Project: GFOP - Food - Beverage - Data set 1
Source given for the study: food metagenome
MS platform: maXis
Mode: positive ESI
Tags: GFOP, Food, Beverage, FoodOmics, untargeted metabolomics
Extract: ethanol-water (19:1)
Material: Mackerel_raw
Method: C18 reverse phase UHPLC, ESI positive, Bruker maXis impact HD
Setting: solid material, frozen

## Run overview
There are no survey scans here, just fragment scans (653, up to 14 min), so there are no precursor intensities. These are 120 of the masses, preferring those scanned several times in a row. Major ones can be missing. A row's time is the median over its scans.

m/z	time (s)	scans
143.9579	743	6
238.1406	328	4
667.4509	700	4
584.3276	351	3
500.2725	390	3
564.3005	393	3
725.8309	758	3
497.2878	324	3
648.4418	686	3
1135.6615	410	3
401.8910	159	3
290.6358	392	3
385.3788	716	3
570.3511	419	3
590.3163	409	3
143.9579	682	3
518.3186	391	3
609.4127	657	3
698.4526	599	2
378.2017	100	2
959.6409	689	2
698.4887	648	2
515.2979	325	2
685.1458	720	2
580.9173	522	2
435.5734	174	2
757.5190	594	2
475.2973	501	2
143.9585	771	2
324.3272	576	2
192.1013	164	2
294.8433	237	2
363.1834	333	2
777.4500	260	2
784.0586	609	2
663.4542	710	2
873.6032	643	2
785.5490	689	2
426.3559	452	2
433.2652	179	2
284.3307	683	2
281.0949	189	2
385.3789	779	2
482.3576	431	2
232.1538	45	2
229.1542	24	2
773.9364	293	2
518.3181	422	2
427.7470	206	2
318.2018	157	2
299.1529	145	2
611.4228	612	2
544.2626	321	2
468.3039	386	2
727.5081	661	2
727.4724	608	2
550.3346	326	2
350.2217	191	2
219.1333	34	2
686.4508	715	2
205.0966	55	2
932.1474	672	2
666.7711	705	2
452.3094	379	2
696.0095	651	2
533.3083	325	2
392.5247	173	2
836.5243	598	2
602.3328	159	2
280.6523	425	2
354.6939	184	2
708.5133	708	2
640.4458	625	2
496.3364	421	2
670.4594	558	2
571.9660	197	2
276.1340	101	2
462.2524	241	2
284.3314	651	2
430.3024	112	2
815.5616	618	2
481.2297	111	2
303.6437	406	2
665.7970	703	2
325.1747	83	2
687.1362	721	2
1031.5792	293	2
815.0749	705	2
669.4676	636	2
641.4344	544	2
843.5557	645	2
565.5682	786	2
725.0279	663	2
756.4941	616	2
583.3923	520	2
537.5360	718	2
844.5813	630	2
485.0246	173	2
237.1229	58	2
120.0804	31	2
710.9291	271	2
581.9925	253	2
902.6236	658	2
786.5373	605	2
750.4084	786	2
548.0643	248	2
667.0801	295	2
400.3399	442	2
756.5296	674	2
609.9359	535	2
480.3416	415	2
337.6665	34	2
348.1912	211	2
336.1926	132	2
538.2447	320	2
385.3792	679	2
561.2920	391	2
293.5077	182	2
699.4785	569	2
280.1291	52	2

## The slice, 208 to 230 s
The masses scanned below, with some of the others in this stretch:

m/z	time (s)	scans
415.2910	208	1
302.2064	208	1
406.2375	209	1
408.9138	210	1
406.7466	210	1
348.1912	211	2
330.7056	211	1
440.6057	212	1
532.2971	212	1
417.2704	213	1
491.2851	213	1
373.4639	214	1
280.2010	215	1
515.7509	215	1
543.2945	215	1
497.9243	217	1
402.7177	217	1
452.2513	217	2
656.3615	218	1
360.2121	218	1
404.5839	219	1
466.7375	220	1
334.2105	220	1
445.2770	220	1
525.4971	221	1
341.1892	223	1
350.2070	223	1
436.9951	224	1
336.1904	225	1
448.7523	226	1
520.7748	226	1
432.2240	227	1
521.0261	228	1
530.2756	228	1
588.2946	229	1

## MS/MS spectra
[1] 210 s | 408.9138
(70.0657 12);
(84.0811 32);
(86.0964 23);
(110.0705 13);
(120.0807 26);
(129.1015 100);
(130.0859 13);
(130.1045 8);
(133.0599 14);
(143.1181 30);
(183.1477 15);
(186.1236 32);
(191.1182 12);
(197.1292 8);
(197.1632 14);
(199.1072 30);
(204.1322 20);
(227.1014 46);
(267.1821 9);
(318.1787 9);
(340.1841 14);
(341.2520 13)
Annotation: Small ions: 86.0964 C5H12N+, 84.0811 C5H10N+, 70.0657 C4H8N+. Often a marker: 84.0811 (lysine or pipecolate immonium); isomers are possible.

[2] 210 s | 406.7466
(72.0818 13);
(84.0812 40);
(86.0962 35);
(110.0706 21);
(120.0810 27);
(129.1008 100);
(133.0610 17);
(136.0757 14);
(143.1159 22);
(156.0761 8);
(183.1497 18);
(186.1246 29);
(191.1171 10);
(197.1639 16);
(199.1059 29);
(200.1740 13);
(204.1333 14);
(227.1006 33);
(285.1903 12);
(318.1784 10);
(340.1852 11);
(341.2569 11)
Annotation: Small ions: 86.0962 C5H12N+, 84.0812 C5H10N+, 72.0818 C4H10N+. Often a marker: 84.0812 (lysine or pipecolate immonium); isomers are possible.

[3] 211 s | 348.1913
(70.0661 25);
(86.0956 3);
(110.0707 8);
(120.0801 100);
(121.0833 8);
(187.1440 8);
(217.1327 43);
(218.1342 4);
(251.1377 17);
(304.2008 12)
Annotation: C18H26N3O4+; most likely C18H25N3O4 as [M+H]+. No structure assigned.
Peak formulas, by exact mass:
  70.0661 C4H8N+
  110.0707 C5H8N3+
  120.0801 C8H10N+
  187.1440 C9H19N2O2+
  217.1327 C13H17N2O+
  251.1377 C13H19N2O3+
  304.2008 C17H26N3O2+

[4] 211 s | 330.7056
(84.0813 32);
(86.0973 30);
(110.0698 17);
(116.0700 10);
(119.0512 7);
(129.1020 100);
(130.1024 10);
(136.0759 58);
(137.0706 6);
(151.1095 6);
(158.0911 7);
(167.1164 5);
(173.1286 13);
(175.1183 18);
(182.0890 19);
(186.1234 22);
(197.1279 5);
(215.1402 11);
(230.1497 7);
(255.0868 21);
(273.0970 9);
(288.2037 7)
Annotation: Small ions: 116.0700 C5H10NO2+, 86.0973 C5H12N+, 84.0813 C5H10N+. Often a marker: 84.0813 (lysine or pipecolate immonium); isomers are possible.

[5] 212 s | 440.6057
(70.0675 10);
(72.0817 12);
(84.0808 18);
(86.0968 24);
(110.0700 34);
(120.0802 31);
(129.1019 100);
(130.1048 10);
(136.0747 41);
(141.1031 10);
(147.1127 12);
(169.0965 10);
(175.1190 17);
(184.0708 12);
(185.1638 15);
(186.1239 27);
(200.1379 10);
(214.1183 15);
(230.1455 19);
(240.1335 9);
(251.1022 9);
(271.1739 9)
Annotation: Small ions: 141.1031 C7H13N2O+, 86.0968 C5H12N+, 84.0808 C5H10N+, 72.0817 C4H10N+. Often a marker: 84.0808 (lysine or pipecolate immonium); isomers are possible.

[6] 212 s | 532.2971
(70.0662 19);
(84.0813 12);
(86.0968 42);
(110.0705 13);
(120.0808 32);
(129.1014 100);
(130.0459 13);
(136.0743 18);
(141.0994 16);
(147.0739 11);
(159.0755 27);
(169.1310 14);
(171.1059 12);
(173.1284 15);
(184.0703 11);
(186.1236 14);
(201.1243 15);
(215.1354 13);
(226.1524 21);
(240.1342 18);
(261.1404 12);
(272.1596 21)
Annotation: Small ions: 147.0739 C5H11N2O3+, 86.0968 C5H12N+, 84.0813 C5H10N+, 70.0662 C4H8N+. Often a marker: 86.0968 (leucine or isoleucine immonium), 70.0662 (proline immonium); isomers are possible.

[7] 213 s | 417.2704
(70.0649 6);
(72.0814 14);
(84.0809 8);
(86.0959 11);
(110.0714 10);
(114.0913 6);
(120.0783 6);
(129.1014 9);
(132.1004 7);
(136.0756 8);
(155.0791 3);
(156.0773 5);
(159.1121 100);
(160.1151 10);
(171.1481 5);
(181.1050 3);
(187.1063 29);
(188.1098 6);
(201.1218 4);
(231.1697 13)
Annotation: C19H37N4O6+; most likely C19H36N4O6 as [M+H]+. No structure assigned.
Ranked candidates for C19H36N4O6 [M+H]+:
  CC(C)CC(NC(=O)C(NC(=O)C(NC(=O)C(N)CO)C(C)C)C(C)C)C(=O)O (in silico) 0.08
  CCC(C)C(NC(=O)C(NC(=O)C(NC(=O)C(N)CO)C(C)C)C(C)C)C(=O)O (in silico) 0.04
  not listed 0.88
Peak formulas, by exact mass:
  70.0649 C4H8N+
  72.0814 C4H10N+
  84.0809 C5H10N+
  86.0959 C5H12N+
  110.0714 C5H8N3+
  114.0913 C6H12NO+
  120.0783 C8H10N+
  129.1014 C6H13N2O+
  132.1004 C6H14NO2+
  136.0756 C8H10NO+
  159.1121 C7H15N2O2+
  171.1481 C9H19N2O+
  187.1063 C8H15N2O3+
  231.1697 C11H23N2O3+

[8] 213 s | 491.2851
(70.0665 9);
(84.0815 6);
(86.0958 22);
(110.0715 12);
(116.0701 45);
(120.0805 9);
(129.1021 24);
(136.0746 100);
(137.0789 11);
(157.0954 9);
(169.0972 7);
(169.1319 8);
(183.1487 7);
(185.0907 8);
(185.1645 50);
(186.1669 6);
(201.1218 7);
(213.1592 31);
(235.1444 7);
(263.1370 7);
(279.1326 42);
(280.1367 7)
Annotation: C25H39N4O6+; most likely C25H38N4O6 as [M+H]+. No structure assigned. Class: Polypeptides.
Ranked candidates for C25H38N4O6 [M+H]+:
  CC(C)CC(N)C(=O)NC(C(=O)NC(Cc1ccc(O)cc1)C(=O)N1CCCC1C(=O)O)C(C)C (in silico) 0.08
  CCC(C)C(N)C(=O)NC(C(=O)NC(Cc1ccc(O)cc1)C(=O)N1CCCC1C(=O)O)C(C)C (in silico) 0.03
  not listed 0.89
Peak formulas, by exact mass:
  70.0665 C4H8N+
  84.0815 C5H10N+
  86.0958 C5H12N+
  110.0715 C5H8N3+
  116.0701 C5H10NO2+
  120.0805 C8H10N+
  129.1021 C6H13N2O+
  136.0746 C8H10NO+
  157.0954 C7H13N2O2+
  169.0972 C8H13N2O2+
  169.1319 C9H17N2O+
  183.1487 C10H19N2O+
  185.0907 C8H13N2O3+
  185.1645 C10H21N2O+
  201.1218 C9H17N2O3+
  213.1592 C11H21N2O2+
  263.1370 C14H19N2O3+
  279.1326 C14H19N2O4+

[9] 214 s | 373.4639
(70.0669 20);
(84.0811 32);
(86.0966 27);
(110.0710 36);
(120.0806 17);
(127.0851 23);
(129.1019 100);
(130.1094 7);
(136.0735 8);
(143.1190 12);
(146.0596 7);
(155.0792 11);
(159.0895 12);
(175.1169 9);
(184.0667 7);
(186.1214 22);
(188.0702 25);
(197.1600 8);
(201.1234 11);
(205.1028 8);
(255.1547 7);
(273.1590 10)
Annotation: Small ions: 86.0966 C5H12N+, 84.0811 C5H10N+. Often a marker: 86.0966 (leucine or isoleucine immonium), 84.0811 (lysine or pipecolate immonium); isomers are possible.

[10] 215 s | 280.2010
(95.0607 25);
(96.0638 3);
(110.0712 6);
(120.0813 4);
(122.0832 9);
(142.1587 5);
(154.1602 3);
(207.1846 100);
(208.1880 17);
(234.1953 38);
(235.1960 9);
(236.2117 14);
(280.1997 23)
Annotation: C15H26N3O2+; most likely C15H25N3O2 as [M+H]+. No structure assigned.
Ranked candidates for C15H25N3O2 [M+H]+:
  CCCCCCCCC1NC(C(=O)O)Cc2[nH]cnc21 (in silico) 0.18
  CCCCCCCC1NC(C(=O)O)Cc2c1ncn2C (in silico) 0.04
  not listed 0.78
Peak formulas, by exact mass:
  95.0607 C5H7N2+
  110.0712 C5H8N3+
  142.1587 C9H20N+
  207.1846 C13H23N2+
  234.1953 C14H24N3+
  236.2117 C14H26N3+
  280.1997 precursor

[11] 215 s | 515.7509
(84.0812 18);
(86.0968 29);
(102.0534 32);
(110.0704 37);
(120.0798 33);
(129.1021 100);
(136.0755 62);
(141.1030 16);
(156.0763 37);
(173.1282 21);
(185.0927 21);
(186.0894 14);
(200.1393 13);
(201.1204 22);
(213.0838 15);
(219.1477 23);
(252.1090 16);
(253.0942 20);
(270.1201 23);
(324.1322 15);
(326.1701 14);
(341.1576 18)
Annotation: Small ions: 141.1030 C7H13N2O+, 102.0534 C4H8NO2+, 86.0968 C5H12N+, 84.0812 C5H10N+. Often a marker: 86.0968 (leucine or isoleucine immonium), 84.0812 (lysine or pipecolate immonium); isomers are possible.

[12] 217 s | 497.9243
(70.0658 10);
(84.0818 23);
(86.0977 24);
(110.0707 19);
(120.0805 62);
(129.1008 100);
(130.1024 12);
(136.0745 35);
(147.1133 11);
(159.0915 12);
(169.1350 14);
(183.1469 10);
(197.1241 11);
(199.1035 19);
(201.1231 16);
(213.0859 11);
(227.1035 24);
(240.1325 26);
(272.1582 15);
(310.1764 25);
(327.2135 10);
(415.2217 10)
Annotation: Small ions: 86.0977 C5H12N+, 84.0818 C5H10N+, 70.0658 C4H8N+. Often a marker: 84.0818 (lysine or pipecolate immonium); isomers are possible.

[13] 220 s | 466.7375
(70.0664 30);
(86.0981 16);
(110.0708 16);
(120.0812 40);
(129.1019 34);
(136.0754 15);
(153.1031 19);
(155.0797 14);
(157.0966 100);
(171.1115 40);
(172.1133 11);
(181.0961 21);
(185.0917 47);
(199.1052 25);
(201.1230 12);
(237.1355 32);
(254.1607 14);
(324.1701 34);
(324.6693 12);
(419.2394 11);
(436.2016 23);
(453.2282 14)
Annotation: Small ions: 70.0664 C4H8N+. Often a marker: 70.0664 (proline immonium); isomers are possible.

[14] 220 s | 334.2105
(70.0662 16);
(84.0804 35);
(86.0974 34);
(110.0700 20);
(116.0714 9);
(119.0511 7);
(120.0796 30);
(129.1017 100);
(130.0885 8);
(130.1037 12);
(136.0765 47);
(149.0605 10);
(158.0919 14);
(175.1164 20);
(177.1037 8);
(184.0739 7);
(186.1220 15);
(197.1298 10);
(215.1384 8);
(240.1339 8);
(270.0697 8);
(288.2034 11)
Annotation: Neutral losses: CH2O2 to 288.2034. Formula candidates: C18H28N3O3+ 0.83. If right, neutral C18H27N3O3, [M+H]+. If C18H28N3O3+: fragment formulas: 288.2034 C17H26N3O+, 215.1384 C10H19N2O3+, 197.1298 C15H17+, 186.1220 C8H16N3O2+, 158.0919 C6H12N3O2+, 149.0605 C9H9O2+, 136.0765 C8H10NO+, 129.1017 C6H13N2O+, 120.0796 C8H10N+, 116.0714 C5H10NO2+, 110.0700 C5H8N3+, 86.0974 C5H12N+, 84.0804 C5H10N+, 70.0662 C4H8N+.

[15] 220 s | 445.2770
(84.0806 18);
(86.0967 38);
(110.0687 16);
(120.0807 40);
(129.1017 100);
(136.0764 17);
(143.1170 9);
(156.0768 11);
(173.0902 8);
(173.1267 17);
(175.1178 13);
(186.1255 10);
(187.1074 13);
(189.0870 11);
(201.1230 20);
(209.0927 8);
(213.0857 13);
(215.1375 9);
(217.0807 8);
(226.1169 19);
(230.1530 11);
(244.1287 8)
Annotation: Small ions: 86.0967 C5H12N+, 84.0806 C5H10N+. Often a marker: 86.0967 (leucine or isoleucine immonium), 84.0806 (lysine or pipecolate immonium); isomers are possible.

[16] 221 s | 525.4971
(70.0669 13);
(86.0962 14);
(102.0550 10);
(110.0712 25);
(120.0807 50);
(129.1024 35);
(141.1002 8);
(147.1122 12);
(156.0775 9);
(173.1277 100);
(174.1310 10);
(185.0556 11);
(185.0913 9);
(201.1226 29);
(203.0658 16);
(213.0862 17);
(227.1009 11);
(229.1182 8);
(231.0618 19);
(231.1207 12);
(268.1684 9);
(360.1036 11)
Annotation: Small ions: 102.0550 C4H8NO2+, 86.0962 C5H12N+. Formula candidates: C32H65N2O3+ 0.22.

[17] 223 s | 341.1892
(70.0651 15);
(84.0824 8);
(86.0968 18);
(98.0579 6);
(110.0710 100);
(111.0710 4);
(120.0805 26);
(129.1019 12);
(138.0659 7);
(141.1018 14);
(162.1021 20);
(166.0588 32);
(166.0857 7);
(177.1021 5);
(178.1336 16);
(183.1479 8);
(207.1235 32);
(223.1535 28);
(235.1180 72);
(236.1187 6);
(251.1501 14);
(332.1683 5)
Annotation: Small ions: 86.0968 C5H12N+, 70.0651 C4H8N+. Often a marker: 86.0968 (leucine or isoleucine immonium), 70.0651 (proline immonium); isomers are possible.

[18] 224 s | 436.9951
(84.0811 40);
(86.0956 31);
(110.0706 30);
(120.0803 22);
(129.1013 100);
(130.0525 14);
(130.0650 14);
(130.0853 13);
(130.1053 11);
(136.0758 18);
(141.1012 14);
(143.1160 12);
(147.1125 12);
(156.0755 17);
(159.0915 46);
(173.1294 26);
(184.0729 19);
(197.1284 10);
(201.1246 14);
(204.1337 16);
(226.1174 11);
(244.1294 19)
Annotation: Small ions: 86.0956 C5H12N+, 84.0811 C5H10N+. Often a marker: 84.0811 (lysine or pipecolate immonium); isomers are possible.

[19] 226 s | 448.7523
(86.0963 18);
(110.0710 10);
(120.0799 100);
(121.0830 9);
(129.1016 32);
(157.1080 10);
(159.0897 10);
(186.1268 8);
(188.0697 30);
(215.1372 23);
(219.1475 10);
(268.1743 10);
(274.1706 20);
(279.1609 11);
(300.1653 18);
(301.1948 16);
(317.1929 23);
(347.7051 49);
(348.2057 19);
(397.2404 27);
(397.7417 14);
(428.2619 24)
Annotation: Small ions: 86.0963 C5H12N+. Often a marker: 86.0963 (leucine or isoleucine immonium); isomers are possible.

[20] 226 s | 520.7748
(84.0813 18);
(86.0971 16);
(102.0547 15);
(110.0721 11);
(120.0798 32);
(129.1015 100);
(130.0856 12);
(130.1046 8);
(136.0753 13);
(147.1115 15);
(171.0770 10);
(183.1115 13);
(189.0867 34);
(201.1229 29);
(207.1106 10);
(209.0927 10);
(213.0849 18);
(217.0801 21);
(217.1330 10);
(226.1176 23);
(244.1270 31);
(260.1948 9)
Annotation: Small ions: 102.0547 C4H8NO2+, 86.0971 C5H12N+, 84.0813 C5H10N+. Often a marker: 86.0971 (leucine or isoleucine immonium), 84.0813 (lysine or pipecolate immonium); isomers are possible.

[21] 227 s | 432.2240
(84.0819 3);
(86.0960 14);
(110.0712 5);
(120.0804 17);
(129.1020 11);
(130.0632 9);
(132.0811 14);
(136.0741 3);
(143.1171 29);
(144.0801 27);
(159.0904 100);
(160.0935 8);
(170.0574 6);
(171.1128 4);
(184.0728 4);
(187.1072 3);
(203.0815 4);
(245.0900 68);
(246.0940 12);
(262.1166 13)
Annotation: C21H30N5O5+; most likely C21H29N5O5 as [M+H]+. No structure assigned. Class: Polypeptides.
Peak formulas, by exact mass:
  86.0960 C5H12N+
  110.0712 C5H8N3+
  120.0804 C8H10N+
  129.1020 C6H13N2O+
  130.0632 C9H8N+
  132.0811 C9H10N+
  143.1171 C7H15N2O+
  144.0801 C10H10N+
  159.0904 C10H11N2+
  171.1128 C8H15N2O2+
  245.0900 C13H13N2O3+
  262.1166 C13H16N3O3+

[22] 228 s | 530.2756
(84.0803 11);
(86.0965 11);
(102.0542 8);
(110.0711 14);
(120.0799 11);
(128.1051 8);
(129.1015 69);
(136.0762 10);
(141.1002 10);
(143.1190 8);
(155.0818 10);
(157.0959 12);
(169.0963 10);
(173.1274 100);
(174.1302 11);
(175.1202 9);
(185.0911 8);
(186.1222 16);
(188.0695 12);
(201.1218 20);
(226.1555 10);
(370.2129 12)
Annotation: Small ions: 102.0542 C4H8NO2+, 86.0965 C5H12N+, 84.0803 C5H10N+.

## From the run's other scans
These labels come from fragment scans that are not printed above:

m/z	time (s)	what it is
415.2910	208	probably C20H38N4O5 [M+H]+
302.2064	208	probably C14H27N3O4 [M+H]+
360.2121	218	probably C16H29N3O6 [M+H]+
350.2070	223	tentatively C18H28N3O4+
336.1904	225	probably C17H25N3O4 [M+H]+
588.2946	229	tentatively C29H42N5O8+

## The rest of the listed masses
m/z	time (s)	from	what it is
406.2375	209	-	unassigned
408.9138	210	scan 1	unassigned
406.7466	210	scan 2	unassigned
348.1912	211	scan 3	probably C18H25N3O4 [M+H]+
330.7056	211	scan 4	unassigned
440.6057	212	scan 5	unassigned
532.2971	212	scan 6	unassigned
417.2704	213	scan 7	probably C19H36N4O6 [M+H]+
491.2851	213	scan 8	probably C25H38N4O6 [M+H]+
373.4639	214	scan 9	unassigned
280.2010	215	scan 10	probably C15H25N3O2 [M+H]+
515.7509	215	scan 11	unassigned
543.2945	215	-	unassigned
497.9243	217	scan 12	unassigned
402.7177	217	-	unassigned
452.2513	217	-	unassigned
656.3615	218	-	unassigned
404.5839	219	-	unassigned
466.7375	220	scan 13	unassigned
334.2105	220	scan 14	unassigned
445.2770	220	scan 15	unassigned
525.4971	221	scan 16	unassigned
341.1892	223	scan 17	unassigned
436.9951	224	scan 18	unassigned
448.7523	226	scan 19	unassigned
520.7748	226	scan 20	unassigned
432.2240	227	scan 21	probably C21H29N5O5 [M+H]+
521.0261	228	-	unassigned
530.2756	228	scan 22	unassigned